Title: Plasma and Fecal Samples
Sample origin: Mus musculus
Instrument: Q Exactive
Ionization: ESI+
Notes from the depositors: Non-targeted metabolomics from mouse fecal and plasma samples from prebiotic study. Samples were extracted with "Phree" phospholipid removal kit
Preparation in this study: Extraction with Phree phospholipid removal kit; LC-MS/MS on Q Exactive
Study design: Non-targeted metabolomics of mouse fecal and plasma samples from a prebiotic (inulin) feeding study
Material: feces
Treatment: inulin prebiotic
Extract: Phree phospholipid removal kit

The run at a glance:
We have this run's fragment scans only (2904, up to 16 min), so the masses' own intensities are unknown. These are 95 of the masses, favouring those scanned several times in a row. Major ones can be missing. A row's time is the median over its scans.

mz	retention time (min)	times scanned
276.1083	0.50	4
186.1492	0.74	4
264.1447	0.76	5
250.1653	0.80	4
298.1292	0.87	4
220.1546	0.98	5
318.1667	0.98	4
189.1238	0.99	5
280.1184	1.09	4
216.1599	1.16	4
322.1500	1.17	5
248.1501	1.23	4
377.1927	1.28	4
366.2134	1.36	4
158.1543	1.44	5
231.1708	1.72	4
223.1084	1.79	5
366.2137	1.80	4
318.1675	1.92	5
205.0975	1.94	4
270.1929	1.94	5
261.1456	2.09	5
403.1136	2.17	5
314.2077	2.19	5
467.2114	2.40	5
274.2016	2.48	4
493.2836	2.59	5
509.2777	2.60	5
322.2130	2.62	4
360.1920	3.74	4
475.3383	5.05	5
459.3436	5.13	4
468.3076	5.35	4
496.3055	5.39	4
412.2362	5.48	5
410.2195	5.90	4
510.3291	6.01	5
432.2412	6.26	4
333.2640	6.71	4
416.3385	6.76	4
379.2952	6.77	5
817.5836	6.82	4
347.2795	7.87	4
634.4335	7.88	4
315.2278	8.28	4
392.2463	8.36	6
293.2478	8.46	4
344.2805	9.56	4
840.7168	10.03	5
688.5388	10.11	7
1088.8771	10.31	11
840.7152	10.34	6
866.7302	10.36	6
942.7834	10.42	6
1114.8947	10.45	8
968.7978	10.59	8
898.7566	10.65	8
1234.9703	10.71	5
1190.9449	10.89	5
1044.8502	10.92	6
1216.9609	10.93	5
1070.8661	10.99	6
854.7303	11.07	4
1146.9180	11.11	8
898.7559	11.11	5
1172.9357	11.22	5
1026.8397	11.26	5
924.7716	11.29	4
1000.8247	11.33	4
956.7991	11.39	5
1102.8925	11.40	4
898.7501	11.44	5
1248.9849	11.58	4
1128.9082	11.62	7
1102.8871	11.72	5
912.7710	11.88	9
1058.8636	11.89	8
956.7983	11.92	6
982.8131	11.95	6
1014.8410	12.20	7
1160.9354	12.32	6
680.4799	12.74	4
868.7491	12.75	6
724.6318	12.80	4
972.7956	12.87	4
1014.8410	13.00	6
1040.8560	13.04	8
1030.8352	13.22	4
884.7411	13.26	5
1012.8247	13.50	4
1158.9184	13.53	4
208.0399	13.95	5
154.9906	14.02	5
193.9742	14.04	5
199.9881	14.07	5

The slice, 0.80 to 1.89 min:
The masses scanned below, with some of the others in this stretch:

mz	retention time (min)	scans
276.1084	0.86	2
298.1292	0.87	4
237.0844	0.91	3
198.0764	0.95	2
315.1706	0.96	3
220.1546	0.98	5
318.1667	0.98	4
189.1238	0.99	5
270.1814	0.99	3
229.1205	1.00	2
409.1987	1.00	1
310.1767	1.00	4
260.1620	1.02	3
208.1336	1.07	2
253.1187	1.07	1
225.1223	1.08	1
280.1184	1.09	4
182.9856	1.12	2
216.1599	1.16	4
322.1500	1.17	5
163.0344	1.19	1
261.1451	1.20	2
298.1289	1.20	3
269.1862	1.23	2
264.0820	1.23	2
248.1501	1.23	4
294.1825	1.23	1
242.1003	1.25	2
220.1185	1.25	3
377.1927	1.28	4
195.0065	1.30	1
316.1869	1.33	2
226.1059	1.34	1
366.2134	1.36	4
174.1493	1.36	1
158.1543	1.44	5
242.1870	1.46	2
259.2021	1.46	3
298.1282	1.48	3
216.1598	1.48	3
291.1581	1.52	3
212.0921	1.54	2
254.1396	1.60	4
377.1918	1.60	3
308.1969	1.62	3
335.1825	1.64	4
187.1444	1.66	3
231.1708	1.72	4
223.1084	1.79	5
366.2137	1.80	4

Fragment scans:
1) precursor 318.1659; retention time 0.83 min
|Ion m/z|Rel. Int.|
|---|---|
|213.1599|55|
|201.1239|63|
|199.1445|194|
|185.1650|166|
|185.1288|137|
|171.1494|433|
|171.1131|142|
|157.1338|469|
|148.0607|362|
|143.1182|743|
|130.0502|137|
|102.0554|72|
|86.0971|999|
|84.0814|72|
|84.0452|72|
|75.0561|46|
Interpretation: Ion C13H24N3O6+, likely [M+H]+ of C13H23N3O6; structure open. Confidence 0.97.
Fragment ions:
  m/z 75.0561 C2H7N2O+
  m/z 84.0452 C4H6NO+
  m/z 84.0814 C5H10N+
  m/z 86.0971 C5H12N+
  m/z 102.0554 C4H8NO2+
  m/z 130.0502 C5H8NO3+
  m/z 143.1182 C7H15N2O+
  m/z 148.0607 C5H10NO4+
  m/z 157.1338 C8H17N2O+
  m/z 171.1131 C8H15N2O2+
  m/z 171.1494 C9H19N2O+
  m/z 185.1288 C9H17N2O2+
  m/z 185.1650 C10H21N2O+
  m/z 199.1445 C10H19N2O2+
  m/z 201.1239 C9H17N2O3+
  m/z 213.1599 C11H21N2O2+

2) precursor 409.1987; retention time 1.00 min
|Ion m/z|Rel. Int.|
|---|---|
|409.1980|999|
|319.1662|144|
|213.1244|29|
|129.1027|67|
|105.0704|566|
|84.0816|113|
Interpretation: Low-mass fragments fit 129.1027 C6H13N2O+, 105.0704 C8H9+, 84.0816 C5H10N+. Ranked ion formulas (unconfirmed): C21H25N6O3+ 0.17. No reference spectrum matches.

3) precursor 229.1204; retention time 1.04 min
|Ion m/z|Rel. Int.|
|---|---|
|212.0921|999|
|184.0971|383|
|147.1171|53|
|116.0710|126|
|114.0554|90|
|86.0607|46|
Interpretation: Low-mass fragments fit 147.1171 C11H15+, 116.0710 C5H10NO2+, 114.0554 C5H8NO2+. No formula scored well. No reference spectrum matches.

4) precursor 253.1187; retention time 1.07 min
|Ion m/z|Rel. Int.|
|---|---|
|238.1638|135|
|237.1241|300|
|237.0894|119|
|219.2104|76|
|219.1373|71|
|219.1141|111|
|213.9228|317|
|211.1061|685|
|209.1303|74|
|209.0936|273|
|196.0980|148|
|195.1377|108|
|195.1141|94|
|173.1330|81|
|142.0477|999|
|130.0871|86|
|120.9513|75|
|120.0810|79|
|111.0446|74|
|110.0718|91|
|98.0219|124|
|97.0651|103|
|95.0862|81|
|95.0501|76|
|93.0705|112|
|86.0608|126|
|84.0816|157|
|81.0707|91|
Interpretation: Tentative composition C12H17N2O4+. The call may need more than this one scan.

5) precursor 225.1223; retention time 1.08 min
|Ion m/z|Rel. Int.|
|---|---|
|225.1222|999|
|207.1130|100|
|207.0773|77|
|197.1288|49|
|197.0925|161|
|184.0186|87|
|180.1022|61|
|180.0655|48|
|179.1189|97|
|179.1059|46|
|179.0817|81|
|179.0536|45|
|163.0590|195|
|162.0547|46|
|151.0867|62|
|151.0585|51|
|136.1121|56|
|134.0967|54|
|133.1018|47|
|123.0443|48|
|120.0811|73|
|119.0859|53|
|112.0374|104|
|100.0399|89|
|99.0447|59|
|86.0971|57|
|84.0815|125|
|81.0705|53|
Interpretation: Tentative composition C9H18N2NaO3+. This scan alone may not settle the call.

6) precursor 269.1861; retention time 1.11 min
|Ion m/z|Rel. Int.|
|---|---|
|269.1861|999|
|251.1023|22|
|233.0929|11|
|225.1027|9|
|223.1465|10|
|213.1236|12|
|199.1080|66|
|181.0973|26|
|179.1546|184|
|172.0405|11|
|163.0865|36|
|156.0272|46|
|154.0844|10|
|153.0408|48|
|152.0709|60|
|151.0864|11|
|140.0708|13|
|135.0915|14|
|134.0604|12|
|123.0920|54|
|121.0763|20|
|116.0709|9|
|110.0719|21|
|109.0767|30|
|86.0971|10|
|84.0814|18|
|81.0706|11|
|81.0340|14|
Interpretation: Low-mass fragments fit 135.0915 C8H11N2+, 123.0920 C7H11N2+, 121.0763 C7H9N2+, 116.0709 C5H10NO2+, 109.0767 C6H9N2+, 86.0971 C5H12N+, 84.0814 C5H10N+, 81.0706 C6H9+, 81.0340 C5H5O+. Ranked ion formulas (unconfirmed): C14H25N2O3+ 0.23. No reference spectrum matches.

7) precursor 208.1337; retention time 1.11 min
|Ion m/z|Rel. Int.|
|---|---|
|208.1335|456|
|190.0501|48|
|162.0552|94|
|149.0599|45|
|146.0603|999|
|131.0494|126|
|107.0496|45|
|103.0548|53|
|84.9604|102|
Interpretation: Tentative composition C12H18NO2+. Confidence 0.74.
Fragment ions:
  m/z 103.0548 C8H7+
  m/z 107.0496 C7H7O+
  m/z 131.0494 C9H7O+
  m/z 146.0603 C9H8NO+
  m/z 149.0599 C9H9O2+ (C3H9N lost)
  m/z 208.1335 C12H18NO2+ precursor

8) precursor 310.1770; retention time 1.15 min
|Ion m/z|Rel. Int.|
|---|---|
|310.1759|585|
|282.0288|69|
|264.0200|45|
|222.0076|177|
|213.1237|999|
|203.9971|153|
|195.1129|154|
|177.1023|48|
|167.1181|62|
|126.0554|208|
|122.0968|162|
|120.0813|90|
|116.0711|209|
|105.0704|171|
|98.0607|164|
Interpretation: [M+H]+ of C15H23N3O4; probably Pro-Pro-Pro, O=C(O)C1CCCN1C(=O)C1CCCN1C(=O)C1CCCN1 or a near isomer. Confidence 0.74. Likely class: Polypeptides.
Fragment ions:
  m/z 98.0607 C5H8NO+
  m/z 105.0704 C8H9+
  m/z 116.0711 C5H10NO2+
  m/z 120.0813 C8H10N+
  m/z 122.0968 C8H12N+
  m/z 126.0554 C6H8NO2+
  m/z 167.1181 C9H15N2O+
  m/z 177.1023 C10H13N2O+
  m/z 195.1129 C10H15N2O2+
  m/z 213.1237 C10H17N2O3+ (C5H7NO lost)
  m/z 310.1759 C15H24N3O4+ precursor

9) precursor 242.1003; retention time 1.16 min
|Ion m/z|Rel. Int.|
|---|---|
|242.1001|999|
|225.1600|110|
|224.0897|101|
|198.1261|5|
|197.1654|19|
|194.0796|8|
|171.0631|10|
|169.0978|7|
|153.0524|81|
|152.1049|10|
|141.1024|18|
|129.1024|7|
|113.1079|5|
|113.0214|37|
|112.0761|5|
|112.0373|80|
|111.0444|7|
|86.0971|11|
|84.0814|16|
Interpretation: Likely pantothenic acid, CC(C)(CO)C(O)C(=O)NCCC(=O)O (C9H17NO5, [M+Na]+). Confidence 0.76.
Fragment ions:
  m/z 84.0814 C5H10N+
  m/z 86.0971 C5H12N+
  m/z 111.0444 C6H7O2+
  m/z 112.0373 C3H7NNaO2+
  m/z 112.0761 C6H10NO+
  m/z 113.0214 C3H6NaO3+
  m/z 152.1049 C7H15NNaO+ (C2H2O4 lost)
  m/z 153.0524 C6H10NaO3+ (C3H7NO2 lost)
  m/z 171.0631 C6H12NaO4+ (C3H5NO lost)
  m/z 194.0796 C8H13NNaO3+ (CH4O2 lost)
  m/z 224.0897 C9H15NNaO4+ (H2O lost)
  m/z 242.1001 C9H17NNaO5+ precursor
Possible structures for C9H17NO5 [M+Na]+ (probability):
  pantothenic acid, CC(C)(CO)C(O)C(=O)NCCC(=O)O 0.76
  3-[(2,4-dihydroxy-4-methylpentanoyl)amino]propanoic acid, CC(C)(O)CC(O)C(=O)NCCC(=O)O 0.06
  CC(C)(CO)C(O)C(=O)OCCC(N)=O 0.05
  none of these 0.13

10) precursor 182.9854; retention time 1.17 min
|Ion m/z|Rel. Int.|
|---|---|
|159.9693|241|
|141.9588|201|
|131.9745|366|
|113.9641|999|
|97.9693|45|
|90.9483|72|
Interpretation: Likely inorganic or metal-containing ion. Confidence 0.80.

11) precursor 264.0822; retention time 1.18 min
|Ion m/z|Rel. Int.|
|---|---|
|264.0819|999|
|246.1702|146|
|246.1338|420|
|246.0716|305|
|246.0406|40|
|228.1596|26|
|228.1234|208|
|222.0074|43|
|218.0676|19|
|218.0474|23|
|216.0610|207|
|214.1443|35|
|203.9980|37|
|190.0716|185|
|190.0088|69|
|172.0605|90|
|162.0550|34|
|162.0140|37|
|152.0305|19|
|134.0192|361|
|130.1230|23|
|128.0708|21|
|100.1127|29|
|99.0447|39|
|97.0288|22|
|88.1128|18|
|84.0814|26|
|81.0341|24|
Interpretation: Appears at about the same time as scan 9, and together they fit one molecule, C9H17NO5, as [M+Na]+ there and [M+2Na-H]+ here. From this scan alone: Precursor loses H2O to 246.0716. Low-mass fragments fit 99.0447 C5H7O2+, 97.0288 C5H5O2+, 84.0814 C5H10N+, 81.0341 C5H5O+. No formula scored well. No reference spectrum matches.

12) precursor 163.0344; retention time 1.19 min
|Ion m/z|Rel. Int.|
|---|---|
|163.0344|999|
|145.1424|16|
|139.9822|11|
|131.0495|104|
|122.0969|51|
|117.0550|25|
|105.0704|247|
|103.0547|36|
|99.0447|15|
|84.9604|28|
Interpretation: Low-mass fragments fit 103.0547 C8H7+. No formula scored well. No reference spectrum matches.

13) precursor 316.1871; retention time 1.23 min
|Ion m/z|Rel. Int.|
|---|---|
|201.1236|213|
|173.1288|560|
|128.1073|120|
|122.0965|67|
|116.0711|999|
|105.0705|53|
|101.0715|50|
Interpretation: Ion C14H26N3O5+, likely [M+H]+ of C14H25N3O5; structure open. Confidence 0.98.
Fragment ions:
  m/z 101.0715 C4H9N2O+
  m/z 105.0705 C8H9+
  m/z 116.0711 C5H10NO2+
  m/z 122.0965 C8H12N+
  m/z 128.1073 C7H14NO+
  m/z 173.1288 C8H17N2O2+
  m/z 201.1236 C9H17N2O3+
Possible structures for C14H25N3O5 [M+H]+ (probability):
  Thr-Val-Pro, CC(C)C(NC(=O)C(N)C(C)O)C(=O)N1CCCC1C(=O)O 0.29
  Val-Thr-Pro, CC(C)C(N)C(=O)NC(C(=O)N1CCCC1C(=O)O)C(C)O 0.05
  Leu-Ser-Pro, CC(C)CC(N)C(=O)NC(CO)C(=O)N1CCCC1C(=O)O 0.04
  Ser-Leu-Pro, CC(C)CC(NC(=O)C(N)CO)C(=O)N1CCCC1C(=O)O 0.04
  none of these 0.58

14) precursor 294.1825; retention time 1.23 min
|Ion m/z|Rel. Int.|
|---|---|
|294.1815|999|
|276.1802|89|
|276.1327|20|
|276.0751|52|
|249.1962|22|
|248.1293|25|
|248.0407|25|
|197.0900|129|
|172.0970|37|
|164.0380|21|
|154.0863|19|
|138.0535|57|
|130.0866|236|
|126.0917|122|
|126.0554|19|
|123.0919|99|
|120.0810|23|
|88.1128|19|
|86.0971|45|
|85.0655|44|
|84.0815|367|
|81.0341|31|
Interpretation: Low-mass fragments fit 130.0866 C6H12NO2+, 126.0917 C7H12NO+, 126.0554 C6H8NO2+, 123.0919 C7H11N2+, 120.0810 C8H10N+, 88.1128 C5H14N+, 86.0971 C5H12N+, 85.0655 C5H9O+, 84.0815 C5H10N+, 81.0341 C5H5O+. No formula scored well. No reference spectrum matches.

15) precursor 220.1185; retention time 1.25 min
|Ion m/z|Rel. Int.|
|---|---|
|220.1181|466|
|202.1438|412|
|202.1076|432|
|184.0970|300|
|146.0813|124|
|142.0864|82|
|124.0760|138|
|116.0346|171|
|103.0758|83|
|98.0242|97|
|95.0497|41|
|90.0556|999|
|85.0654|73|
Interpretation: Appears at about the same time as scan 9, and together they fit one molecule, C9H17NO5, as [M+Na]+ there and [M+H]+ here. [M+H]+ of pantothenic acid (C9H17NO5); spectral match. CC(C)(CO)C(O)C(=O)NCCC(=O)O A positional isomer or stereoisomer could give the same spectrum.
Fragment ions:
  m/z 85.0654 C5H9O+
  m/z 90.0556 C3H8NO2+
  m/z 95.0497 C6H7O+
  m/z 98.0242 C4H4NO2+
  m/z 103.0758 C5H11O2+ (*C(O)C(C)(C)CO)
  m/z 116.0346 C4H6NO3+ (*C(=O)NCCC(=O)O)
  m/z 124.0760 C7H10NO+
  m/z 142.0864 C7H12NO2+ (C2H6O3 lost)
  m/z 184.0970 C9H14NO3+ (2 H2O lost)
  m/z 202.1076 C9H16NO4+ (H2O lost)
  m/z 220.1181 C9H18NO5+ precursor

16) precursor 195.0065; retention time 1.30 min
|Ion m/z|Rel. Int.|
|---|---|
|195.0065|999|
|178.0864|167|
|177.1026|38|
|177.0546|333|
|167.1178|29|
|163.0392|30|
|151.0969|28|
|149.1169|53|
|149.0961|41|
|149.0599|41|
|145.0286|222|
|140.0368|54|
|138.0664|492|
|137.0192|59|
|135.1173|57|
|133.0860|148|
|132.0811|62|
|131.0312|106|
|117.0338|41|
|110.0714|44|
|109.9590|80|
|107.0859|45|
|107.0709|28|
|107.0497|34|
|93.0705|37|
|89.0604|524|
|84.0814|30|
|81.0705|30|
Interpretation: No formula scored well. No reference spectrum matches.

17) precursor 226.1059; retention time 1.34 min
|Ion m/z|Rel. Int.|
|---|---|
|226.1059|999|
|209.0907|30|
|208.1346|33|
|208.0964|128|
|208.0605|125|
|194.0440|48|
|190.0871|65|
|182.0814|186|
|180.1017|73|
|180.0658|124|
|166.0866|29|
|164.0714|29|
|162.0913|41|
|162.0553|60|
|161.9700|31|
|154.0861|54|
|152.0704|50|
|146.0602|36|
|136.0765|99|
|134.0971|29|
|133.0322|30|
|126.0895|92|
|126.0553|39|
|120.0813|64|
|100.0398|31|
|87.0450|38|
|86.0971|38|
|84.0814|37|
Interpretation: Tentative composition C9H17NNaO4+.

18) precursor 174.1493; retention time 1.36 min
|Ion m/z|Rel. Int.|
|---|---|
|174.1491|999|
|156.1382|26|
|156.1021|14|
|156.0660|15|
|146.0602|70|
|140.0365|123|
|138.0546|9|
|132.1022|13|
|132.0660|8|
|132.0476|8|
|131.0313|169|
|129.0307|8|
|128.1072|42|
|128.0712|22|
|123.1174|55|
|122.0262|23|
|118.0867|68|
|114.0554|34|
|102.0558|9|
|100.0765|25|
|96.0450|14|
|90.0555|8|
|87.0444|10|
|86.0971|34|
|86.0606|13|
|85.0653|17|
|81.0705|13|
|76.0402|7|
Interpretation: Ion C9H20NO2+, likely [M+H]+ of C9H19NO2; structure open.

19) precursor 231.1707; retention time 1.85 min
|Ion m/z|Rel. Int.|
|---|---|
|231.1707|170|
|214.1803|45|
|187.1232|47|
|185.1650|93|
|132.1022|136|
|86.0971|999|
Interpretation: [M+H]+ of C11H22N2O3; a weak lead is H-Ile-Val-OH, CCC(C)C(N)C(=O)NC(C(=O)O)C(C)C or something close to it. Confidence 0.50.
Fragment ions:
  m/z 86.0971 C5H12N+
  m/z 132.1022 C6H14NO2+ (C5H9NO lost)
  m/z 185.1650 C10H21N2O+ (CH2O2 lost)
  m/z 231.1707 C11H23N2O3+ precursor

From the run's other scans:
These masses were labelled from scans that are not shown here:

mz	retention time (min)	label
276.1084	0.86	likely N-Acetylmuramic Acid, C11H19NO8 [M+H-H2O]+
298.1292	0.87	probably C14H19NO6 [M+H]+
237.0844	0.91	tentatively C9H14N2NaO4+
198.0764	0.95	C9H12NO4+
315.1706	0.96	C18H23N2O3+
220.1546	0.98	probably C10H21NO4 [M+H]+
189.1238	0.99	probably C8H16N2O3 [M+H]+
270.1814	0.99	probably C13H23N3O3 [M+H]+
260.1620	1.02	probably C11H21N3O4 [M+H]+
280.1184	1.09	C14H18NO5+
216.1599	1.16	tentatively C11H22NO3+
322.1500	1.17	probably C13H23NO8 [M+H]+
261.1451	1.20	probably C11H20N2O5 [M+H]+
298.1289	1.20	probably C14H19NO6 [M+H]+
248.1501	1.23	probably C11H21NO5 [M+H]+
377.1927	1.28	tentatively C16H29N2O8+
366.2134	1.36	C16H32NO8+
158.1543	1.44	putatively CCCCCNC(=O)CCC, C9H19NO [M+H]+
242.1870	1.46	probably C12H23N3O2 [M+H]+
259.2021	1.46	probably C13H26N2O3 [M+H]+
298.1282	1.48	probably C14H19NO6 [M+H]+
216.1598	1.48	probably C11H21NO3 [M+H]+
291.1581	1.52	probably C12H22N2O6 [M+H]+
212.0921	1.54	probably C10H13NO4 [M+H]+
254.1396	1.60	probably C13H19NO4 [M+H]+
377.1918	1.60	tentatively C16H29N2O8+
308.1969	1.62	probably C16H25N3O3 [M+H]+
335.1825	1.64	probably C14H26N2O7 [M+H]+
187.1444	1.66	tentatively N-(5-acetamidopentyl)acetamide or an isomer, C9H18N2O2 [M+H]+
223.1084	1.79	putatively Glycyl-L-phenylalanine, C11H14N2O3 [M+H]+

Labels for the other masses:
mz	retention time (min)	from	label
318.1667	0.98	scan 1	probably C13H23N3O6 [M+H]+
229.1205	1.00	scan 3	no label
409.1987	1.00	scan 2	no label
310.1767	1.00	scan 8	likely Pro-Pro-Pro or an isomer, C15H23N3O4 [M+H]+
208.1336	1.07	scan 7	tentatively C12H18NO2+
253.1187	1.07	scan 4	tentatively C12H17N2O4+
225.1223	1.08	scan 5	tentatively C9H18N2NaO3+
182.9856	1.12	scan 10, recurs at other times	probably an inorganic or metal-containing ion (perhaps background, or a peak's tail)
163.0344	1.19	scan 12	no label
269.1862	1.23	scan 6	no label
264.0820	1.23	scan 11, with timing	probably [M+2Na-H]+ of the molecule that gives 220.1185 (putatively pantothenic acid)
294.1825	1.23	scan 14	no label
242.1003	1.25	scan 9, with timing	probably [M+Na]+ of the molecule that gives 220.1185 (putatively pantothenic acid)
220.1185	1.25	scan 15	putatively pantothenic acid, C9H17NO5 [M+H]+
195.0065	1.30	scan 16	no label
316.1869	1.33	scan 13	probably C14H25N3O5 [M+H]+
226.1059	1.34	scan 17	tentatively C9H17NNaO4+
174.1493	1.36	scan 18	probably C9H19NO2 [M+H]+
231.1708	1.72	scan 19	tentatively H-Ile-Val-OH or an isomer, C11H22N2O3 [M+H]+
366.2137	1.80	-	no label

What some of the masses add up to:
- At 1.25 min, 3 masses probably come from one molecule, putatively pantothenic acid (C9H17NO5): 220.1185 [M+H]+, 242.1003 [M+Na]+ and 264.0820 [M+2Na-H]+.